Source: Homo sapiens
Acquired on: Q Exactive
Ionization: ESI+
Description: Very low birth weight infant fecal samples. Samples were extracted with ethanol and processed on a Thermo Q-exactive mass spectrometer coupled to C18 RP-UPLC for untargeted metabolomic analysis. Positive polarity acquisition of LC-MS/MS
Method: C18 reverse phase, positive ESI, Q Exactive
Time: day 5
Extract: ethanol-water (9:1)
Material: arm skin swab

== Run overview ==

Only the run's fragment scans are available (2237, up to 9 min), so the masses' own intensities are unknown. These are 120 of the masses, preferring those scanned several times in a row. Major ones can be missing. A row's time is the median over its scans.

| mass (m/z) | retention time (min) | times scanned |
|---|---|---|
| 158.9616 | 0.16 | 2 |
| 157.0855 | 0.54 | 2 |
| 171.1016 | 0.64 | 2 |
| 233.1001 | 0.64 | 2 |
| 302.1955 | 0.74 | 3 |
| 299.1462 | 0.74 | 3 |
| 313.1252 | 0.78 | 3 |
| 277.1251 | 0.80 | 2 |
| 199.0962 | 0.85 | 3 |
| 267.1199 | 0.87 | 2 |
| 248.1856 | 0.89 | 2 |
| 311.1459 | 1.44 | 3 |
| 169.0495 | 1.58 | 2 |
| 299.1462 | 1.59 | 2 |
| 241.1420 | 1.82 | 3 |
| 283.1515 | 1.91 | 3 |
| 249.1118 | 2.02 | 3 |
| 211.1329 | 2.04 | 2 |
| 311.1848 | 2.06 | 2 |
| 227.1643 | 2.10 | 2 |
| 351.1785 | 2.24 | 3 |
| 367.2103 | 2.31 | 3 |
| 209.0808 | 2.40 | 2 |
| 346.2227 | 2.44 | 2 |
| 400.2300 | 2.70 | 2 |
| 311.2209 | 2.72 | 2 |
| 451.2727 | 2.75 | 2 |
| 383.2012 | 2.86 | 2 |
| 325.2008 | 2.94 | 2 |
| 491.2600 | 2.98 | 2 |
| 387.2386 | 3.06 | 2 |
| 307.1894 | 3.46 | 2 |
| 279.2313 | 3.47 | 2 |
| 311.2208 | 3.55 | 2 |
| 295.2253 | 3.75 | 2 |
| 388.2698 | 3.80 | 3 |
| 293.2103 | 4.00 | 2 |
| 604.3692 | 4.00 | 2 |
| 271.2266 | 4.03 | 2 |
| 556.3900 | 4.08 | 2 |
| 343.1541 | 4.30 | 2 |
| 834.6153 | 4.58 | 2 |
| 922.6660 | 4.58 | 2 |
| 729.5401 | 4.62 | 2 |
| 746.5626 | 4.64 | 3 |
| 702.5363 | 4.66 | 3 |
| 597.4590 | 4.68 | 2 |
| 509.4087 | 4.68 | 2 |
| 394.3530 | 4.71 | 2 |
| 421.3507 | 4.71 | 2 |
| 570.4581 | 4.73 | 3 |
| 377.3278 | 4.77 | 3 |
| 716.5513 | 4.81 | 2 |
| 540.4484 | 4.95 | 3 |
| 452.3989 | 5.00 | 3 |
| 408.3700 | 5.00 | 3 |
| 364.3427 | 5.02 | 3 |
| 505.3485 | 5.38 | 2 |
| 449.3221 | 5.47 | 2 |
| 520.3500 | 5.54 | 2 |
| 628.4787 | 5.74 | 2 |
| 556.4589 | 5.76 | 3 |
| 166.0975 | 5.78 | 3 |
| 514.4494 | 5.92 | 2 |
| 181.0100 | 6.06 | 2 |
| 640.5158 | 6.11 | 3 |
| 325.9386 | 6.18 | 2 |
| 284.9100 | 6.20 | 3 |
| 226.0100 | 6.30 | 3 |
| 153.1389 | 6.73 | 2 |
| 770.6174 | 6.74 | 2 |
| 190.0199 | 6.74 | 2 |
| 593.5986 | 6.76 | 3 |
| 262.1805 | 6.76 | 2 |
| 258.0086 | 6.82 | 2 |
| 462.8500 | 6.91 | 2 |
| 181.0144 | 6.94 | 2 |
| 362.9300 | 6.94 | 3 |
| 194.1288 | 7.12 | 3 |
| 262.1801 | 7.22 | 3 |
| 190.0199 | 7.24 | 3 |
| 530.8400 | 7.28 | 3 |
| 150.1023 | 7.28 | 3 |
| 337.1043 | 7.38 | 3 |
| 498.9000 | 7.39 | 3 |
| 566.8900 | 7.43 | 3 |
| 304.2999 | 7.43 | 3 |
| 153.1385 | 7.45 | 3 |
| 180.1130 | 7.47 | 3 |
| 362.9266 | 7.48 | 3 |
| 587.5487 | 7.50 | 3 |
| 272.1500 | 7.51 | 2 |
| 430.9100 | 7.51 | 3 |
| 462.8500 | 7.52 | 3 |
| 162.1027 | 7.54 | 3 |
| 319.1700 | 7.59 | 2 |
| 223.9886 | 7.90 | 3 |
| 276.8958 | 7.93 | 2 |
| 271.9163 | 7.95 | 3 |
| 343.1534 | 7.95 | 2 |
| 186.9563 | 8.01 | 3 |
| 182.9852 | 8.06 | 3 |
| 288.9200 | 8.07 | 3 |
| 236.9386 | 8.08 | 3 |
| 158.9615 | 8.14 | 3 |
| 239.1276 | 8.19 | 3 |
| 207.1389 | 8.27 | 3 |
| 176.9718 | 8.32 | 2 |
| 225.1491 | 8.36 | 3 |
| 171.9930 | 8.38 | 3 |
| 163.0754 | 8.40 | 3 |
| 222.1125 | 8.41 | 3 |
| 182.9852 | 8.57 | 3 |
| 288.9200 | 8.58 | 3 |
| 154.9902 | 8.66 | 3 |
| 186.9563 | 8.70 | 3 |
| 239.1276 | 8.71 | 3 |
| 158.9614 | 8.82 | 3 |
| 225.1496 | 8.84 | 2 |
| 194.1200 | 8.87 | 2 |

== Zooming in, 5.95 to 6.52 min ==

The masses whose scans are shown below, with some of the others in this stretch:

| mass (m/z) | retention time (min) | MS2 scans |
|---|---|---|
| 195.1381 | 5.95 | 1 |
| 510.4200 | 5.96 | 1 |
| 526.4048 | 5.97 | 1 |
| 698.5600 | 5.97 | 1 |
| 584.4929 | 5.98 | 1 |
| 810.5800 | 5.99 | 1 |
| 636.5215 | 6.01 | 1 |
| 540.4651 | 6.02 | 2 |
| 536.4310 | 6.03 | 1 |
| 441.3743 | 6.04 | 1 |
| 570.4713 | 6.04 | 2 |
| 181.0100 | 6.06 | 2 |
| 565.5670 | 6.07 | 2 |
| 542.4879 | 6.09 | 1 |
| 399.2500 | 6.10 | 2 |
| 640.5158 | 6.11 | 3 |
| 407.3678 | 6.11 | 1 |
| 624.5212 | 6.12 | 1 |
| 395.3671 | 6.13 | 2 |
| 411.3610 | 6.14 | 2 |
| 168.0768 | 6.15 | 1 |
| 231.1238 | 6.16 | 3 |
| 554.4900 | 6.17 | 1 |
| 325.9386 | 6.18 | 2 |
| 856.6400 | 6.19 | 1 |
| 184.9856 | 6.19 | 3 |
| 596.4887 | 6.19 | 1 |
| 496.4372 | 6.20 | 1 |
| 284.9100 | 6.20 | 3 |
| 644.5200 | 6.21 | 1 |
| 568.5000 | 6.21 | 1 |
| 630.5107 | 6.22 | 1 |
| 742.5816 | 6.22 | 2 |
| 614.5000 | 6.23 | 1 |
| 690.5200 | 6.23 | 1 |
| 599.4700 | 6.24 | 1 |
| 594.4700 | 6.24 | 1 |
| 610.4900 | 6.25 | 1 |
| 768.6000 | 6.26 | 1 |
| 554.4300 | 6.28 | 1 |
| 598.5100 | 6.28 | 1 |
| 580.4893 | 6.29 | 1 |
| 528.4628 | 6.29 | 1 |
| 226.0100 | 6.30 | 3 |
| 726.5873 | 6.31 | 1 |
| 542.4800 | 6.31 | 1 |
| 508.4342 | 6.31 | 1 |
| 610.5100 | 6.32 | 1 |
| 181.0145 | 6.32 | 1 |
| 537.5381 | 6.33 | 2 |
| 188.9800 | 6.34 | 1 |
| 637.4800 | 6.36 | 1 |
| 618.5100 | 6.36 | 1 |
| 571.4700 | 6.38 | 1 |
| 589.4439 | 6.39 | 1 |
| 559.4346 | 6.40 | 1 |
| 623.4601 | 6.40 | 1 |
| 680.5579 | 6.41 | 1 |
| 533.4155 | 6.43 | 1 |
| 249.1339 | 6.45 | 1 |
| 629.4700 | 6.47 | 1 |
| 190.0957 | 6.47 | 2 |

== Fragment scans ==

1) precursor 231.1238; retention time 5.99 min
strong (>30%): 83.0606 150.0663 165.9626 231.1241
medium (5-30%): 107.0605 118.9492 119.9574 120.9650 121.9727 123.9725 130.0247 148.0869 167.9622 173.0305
The ion is C12H15N4O+. A better scan would help confirm this.

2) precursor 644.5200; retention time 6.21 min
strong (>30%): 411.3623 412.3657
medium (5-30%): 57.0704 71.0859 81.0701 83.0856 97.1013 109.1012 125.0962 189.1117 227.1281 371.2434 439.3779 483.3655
By mass alone: 109.1012 C8H13+, 97.1013 C7H13+, 83.0856 C6H11+, 81.0701 C6H9+, 71.0859 C5H11+, 57.0704 C4H9+.

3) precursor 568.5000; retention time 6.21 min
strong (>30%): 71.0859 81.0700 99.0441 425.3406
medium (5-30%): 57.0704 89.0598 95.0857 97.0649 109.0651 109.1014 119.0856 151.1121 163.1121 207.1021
By mass alone: 119.0856 C9H11+, 109.1014 C8H13+, 95.0857 C7H11+, 89.0598 C4H9O2+, 81.0700 C6H9+, 71.0859 C5H11+, 57.0704 C4H9+.

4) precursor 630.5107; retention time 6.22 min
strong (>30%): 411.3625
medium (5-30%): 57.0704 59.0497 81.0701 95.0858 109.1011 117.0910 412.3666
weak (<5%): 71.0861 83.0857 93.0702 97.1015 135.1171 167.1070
By mass alone: 109.1011 C8H13+, 95.0858 C7H11+, 81.0701 C6H9+, 59.0497 C3H7O+, 57.0704 C4H9+.

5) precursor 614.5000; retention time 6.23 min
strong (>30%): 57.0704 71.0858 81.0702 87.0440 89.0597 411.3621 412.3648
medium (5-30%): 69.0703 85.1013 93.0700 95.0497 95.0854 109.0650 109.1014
Best ion formula, uncertain: C35H68NO7+. This ion alone may not settle the call. Confidence 0.84.
Annotated peaks: m/z 57.0704 C4H9+ | m/z 69.0703 C5H9+ | m/z 71.0858 C5H11+ | m/z 81.0702 C6H9+ | m/z 85.1013 C6H13+ | m/z 87.0440 C4H7O2+ | m/z 93.0700 C7H9+ | m/z 95.0497 C6H7O+ | m/z 95.0854 C7H11+ | m/z 109.0650 C7H9O+ | m/z 109.1014 C8H13+

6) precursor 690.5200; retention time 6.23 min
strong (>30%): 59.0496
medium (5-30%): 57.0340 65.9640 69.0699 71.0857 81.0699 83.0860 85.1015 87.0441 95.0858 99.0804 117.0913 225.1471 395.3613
By mass alone: 95.0858 C7H11+, 87.0441 C4H7O2+, 85.1015 C6H13+, 83.0860 C6H11+, 81.0699 C6H9+, 71.0857 C5H11+, 69.0699 C5H9+, 59.0496 C3H7O+, 57.0340 C3H5O+.

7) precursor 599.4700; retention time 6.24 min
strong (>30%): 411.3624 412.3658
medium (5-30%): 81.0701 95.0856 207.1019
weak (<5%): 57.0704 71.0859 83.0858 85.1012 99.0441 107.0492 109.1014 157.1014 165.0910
C38H63O5+; most likely C38H62O5 as [M+H]+. No structure assigned. Confidence 0.77. Class: Steroids and steroid derivatives.
Annotated peaks: m/z 81.0701 C6H9+ | m/z 95.0856 C7H11+ | m/z 207.1019 C12H15O3+ | m/z 411.3624 C29H47O+
Ranked candidates for C38H62O5 [M+H]+: CCC(CCC(C)C1CCC2C3C(=O)C=C4CC(OC(=O)CCCCCCCC(=O)O)CCC4(C)C3CCC12C)C(C)C (in silico) 13% | CCCCCCCCCCCCC=CC12C(=O)OC3(C)OC4(C)OC(=O)C(=CC1CCCCCCCCCCCC)C4C32 6% | not listed 81%

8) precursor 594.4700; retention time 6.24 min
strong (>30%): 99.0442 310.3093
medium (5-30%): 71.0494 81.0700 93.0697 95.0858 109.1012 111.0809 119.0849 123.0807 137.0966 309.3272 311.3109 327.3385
By mass alone: 109.1012 C8H13+, 95.0858 C7H11+, 93.0697 C7H9+, 81.0700 C6H9+.

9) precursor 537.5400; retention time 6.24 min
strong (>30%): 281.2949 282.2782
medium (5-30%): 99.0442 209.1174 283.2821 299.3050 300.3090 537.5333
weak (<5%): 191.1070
[M+H]+ of C34H68N2O2; probably N-[2-(hexadecanoylamino)ethyl]hexadecanamide, CCCCCCCCCCCCCCCC(=O)NCCNC(=O)CCCCCCCCCCCCCCC or a near isomer. Confidence 0.70. Class: Fatty Acyls.
Annotated peaks: m/z 99.0442 C5H7O2+ | m/z 281.2949 C18H37N2+ | m/z 282.2782 C18H36NO+ | m/z 299.3050 C18H39N2O+ | m/z 537.5333 C34H69N2O2+ precursor

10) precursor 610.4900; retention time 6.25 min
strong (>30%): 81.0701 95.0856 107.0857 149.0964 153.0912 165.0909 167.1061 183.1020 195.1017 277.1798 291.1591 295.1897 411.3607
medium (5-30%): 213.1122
By mass alone: 107.0857 C8H11+, 95.0856 C7H11+, 81.0701 C6H9+.

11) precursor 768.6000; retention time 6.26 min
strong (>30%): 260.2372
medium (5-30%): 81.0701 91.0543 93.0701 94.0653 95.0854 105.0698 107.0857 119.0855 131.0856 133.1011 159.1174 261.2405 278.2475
A weak lead: HexCer 38:3;O3, C44H81NO9, [M+H]+. Confidence 0.77.
Annotated peaks: m/z 81.0701 C6H9+ | m/z 91.0543 C7H7+ | m/z 93.0701 C7H9+ | m/z 94.0653 C6H8N+ | m/z 95.0854 C7H11+ | m/z 105.0698 C8H9+ | m/z 107.0857 C8H11+ | m/z 119.0855 C9H11+ | m/z 131.0856 C10H11+ | m/z 133.1011 C10H13+ | m/z 159.1174 C12H15+ | m/z 260.2372 C18H30N+ | m/z 278.2475 C18H32NO+

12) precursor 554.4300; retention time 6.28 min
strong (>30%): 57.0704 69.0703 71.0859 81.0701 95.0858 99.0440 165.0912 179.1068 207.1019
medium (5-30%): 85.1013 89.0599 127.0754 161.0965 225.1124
Candidate ion formulas, none certain: C34H56N3O3+, score 0.09. By mass alone: 95.0858 C7H11+, 89.0599 C4H9O2+, 85.1013 C6H13+, 81.0701 C6H9+, 71.0859 C5H11+, 69.0703 C5H9+, 57.0704 C4H9+. Possible markers: 89.0599 (polyethylene glycol unit).

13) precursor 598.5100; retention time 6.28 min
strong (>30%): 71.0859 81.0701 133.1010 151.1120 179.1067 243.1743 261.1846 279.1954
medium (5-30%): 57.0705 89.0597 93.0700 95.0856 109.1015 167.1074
By mass alone: 133.1010 C10H13+, 109.1015 C8H13+, 95.0856 C7H11+, 93.0700 C7H9+, 89.0597 C4H9O2+, 81.0701 C6H9+, 71.0859 C5H11+, 57.0705 C4H9+. Possible markers: 89.0597 (polyethylene glycol unit).

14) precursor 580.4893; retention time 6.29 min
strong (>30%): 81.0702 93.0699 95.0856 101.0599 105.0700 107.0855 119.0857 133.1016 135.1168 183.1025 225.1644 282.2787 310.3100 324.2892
Candidate ion formulas, none certain: C35H66NO5+, score 0.29. By mass alone: 135.1168 C10H15+, 133.1016 C10H13+, 119.0857 C9H11+, 107.0855 C8H11+, 105.0700 C8H9+, 95.0856 C7H11+, 93.0699 C7H9+, 81.0702 C6H9+.

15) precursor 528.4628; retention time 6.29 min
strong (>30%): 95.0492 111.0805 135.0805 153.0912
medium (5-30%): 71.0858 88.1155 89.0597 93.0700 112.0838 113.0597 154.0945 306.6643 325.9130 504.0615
Candidate ion formulas, none certain: C31H62NO5+, score 0.63. If C31H62NO5+: assigned ions: 153.0912 C9H13O2+, 135.0805 C9H11O+, 113.0597 C6H9O2+, 111.0805 C7H11O+, 95.0492 C6H7O+, 93.0700 C7H9+, 71.0858 C5H11+.

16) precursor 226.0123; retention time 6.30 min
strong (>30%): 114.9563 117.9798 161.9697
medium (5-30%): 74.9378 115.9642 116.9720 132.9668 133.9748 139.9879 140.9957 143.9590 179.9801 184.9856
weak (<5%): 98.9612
Reads as inorganic or metal-containing ion. Confidence 0.80.

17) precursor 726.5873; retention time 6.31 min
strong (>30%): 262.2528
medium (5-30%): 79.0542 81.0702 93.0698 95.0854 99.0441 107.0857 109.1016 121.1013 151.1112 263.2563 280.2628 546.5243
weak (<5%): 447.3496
Probably HexCer 36:2;O2, C42H79NO8, as [M+H]+. Confidence 0.87.
Annotated peaks: m/z 79.0542 C6H7+ | m/z 81.0702 C6H9+ | m/z 93.0698 C7H9+ | m/z 95.0854 C7H11+ | m/z 99.0441 C5H7O2+ | m/z 107.0857 C8H11+ | m/z 109.1016 C8H13+ | m/z 151.1112 C10H15O+ | m/z 262.2528 C18H32N+ | m/z 280.2628 C18H34NO+ | m/z 546.5243 C36H68NO2+

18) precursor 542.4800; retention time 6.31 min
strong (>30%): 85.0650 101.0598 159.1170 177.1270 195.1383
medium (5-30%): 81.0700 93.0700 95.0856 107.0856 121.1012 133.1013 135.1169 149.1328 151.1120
Candidate ion formulas, none certain: C32H64NO5+, score 0.51. If right, neutral C32H60O5, [M+NH4]+. If C32H64NO5+: fragments: 195.1383 C12H19O2+, 177.1270 C12H17O+, 159.1170 C12H15+, 151.1120 C10H15O+, 149.1328 C11H17+, 135.1169 C10H15+, 133.1013 C10H13+, 107.0856 C8H11+, 101.0598 C5H9O2+, 95.0856 C7H11+, 93.0700 C7H9+, 85.0650 C5H9O+, 81.0700 C6H9+.

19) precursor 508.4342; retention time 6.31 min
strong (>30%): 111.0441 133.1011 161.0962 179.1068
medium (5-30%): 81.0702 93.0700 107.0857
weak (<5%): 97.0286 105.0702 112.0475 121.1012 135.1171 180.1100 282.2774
C31H58NO4+; most likely C31H54O4 as [M+NH4]+. No structure assigned. Confidence 0.84.
Annotated peaks: m/z 81.0702 C6H9+ | m/z 93.0700 C7H9+ | m/z 97.0286 C5H5O2+ | m/z 105.0702 C8H9+ | m/z 107.0857 C8H11+ | m/z 111.0441 C6H7O2+ | m/z 133.1011 C10H13+ | m/z 135.1171 C10H15+ | m/z 161.0962 C11H13O+ | m/z 179.1068 C11H15O2+

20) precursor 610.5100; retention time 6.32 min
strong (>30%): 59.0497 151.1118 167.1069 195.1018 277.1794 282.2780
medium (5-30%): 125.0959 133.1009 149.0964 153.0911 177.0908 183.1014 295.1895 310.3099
By mass alone: 133.1009 C10H13+, 59.0497 C3H7O+.

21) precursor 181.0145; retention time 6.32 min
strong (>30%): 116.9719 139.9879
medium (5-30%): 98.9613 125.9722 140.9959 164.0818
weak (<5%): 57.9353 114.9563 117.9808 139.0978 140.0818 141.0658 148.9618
Reads as inorganic or metal-containing ion. Confidence 0.80.

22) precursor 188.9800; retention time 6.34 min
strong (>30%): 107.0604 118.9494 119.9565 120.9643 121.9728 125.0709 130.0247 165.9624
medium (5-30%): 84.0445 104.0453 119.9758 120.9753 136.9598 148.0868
Reads as inorganic or metal-containing ion. A better scan would help confirm this. Confidence 0.78.

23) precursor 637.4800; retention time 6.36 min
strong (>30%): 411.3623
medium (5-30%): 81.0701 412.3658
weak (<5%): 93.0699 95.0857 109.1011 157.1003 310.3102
Best ion formula, uncertain: C39H66NaO5+. This ion alone may not settle the call. Confidence 0.61.
Annotated peaks: m/z 81.0701 C6H9+ | m/z 95.0857 C7H11+

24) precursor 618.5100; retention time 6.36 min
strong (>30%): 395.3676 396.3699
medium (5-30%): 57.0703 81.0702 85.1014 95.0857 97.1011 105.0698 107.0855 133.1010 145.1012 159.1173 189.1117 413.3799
Best ion formula, uncertain: C38H68NO5+. A better scan would help confirm this. Confidence 0.73.
Annotated peaks: m/z 57.0703 C4H9+ | m/z 81.0702 C6H9+ | m/z 85.1014 C6H13+ | m/z 95.0857 C7H11+ | m/z 97.1011 C7H13+ | m/z 105.0698 C8H9+ | m/z 107.0855 C8H11+ | m/z 133.1010 C10H13+ | m/z 145.1012 C11H13+ | m/z 159.1173 C12H15+ | m/z 189.1117 C9H17O4+ | m/z 395.3676 C29H47+ | m/z 413.3799 C29H49O+

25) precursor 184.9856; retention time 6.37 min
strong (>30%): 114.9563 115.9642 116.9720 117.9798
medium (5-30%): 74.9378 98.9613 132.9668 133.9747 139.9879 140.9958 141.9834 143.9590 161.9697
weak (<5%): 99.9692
Reads as inorganic or metal-containing ion. Confidence 0.80.

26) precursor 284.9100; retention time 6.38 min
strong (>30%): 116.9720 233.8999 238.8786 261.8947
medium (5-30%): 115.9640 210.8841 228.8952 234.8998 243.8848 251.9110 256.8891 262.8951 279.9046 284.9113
Reads as inorganic or metal-containing ion. Confidence 0.80.

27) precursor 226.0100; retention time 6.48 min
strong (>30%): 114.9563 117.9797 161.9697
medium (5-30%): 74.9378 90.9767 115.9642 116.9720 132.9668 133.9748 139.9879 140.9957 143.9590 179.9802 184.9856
Reads as inorganic or metal-containing ion. Confidence 0.80.

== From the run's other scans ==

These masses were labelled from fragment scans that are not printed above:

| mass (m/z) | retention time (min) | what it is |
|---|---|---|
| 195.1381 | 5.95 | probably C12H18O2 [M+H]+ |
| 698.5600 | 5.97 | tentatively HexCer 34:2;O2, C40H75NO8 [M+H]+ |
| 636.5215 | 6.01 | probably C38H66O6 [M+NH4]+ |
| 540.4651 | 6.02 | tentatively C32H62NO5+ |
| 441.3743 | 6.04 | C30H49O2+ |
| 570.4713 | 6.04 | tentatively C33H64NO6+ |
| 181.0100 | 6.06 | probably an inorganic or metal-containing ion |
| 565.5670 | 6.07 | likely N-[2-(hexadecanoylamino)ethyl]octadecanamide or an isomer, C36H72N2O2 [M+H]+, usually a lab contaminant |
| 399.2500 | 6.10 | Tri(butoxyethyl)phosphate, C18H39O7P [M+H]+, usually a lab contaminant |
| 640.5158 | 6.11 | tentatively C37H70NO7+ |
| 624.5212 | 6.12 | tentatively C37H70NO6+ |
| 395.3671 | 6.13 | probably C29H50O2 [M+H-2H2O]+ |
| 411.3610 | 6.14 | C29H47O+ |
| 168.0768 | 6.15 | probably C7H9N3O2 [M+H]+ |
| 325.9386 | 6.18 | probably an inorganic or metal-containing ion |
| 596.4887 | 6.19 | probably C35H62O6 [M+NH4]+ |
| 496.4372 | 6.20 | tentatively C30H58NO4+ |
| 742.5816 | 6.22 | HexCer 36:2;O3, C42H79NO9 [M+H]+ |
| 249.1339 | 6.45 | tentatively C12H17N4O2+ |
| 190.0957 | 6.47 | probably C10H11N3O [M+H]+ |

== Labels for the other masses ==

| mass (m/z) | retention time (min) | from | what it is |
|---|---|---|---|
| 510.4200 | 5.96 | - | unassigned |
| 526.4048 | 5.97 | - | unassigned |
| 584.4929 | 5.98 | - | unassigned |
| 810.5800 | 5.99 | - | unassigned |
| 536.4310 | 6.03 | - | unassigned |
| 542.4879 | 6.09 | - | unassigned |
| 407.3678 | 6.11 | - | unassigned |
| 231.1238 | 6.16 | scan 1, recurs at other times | probably C12H15N4O+ (perhaps background, or a peak's tail) |
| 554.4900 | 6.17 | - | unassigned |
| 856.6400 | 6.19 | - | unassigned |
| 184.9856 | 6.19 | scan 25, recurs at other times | probably an inorganic or metal-containing ion (perhaps background, or a peak's tail) |
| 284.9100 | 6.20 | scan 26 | probably an inorganic or metal-containing ion |
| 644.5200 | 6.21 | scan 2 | unassigned |
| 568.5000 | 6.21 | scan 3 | unassigned |
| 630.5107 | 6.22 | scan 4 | unassigned |
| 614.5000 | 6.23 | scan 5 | tentatively C35H68NO7+ |
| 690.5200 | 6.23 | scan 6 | unassigned |
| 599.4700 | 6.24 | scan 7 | probably C38H62O5 [M+H]+ |
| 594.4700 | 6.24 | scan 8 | unassigned |
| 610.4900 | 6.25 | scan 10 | unassigned |
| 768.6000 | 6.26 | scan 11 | tentatively HexCer 38:3;O3, C44H81NO9 [M+H]+ |
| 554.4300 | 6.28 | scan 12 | unassigned |
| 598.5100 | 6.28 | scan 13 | unassigned |
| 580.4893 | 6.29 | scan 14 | unassigned |
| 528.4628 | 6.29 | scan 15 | unassigned |
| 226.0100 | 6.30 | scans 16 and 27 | probably an inorganic or metal-containing ion |
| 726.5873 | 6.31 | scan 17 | likely HexCer 36:2;O2, C42H79NO8 [M+H]+ |
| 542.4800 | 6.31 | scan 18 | unassigned |
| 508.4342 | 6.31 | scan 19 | probably C31H54O4 [M+NH4]+ |
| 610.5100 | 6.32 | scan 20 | unassigned |
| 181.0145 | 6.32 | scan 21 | probably an inorganic or metal-containing ion |
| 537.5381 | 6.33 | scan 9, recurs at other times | likely N-[2-(hexadecanoylamino)ethyl]hexadecanamide or an isomer, C34H68N2O2 [M+H]+, usually a lab contaminant (perhaps background, or a peak's tail) |
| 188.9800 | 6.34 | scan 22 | probably an inorganic or metal-containing ion |
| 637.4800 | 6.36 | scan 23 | tentatively C39H66NaO5+ |
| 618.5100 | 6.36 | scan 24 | tentatively C38H68NO5+ |
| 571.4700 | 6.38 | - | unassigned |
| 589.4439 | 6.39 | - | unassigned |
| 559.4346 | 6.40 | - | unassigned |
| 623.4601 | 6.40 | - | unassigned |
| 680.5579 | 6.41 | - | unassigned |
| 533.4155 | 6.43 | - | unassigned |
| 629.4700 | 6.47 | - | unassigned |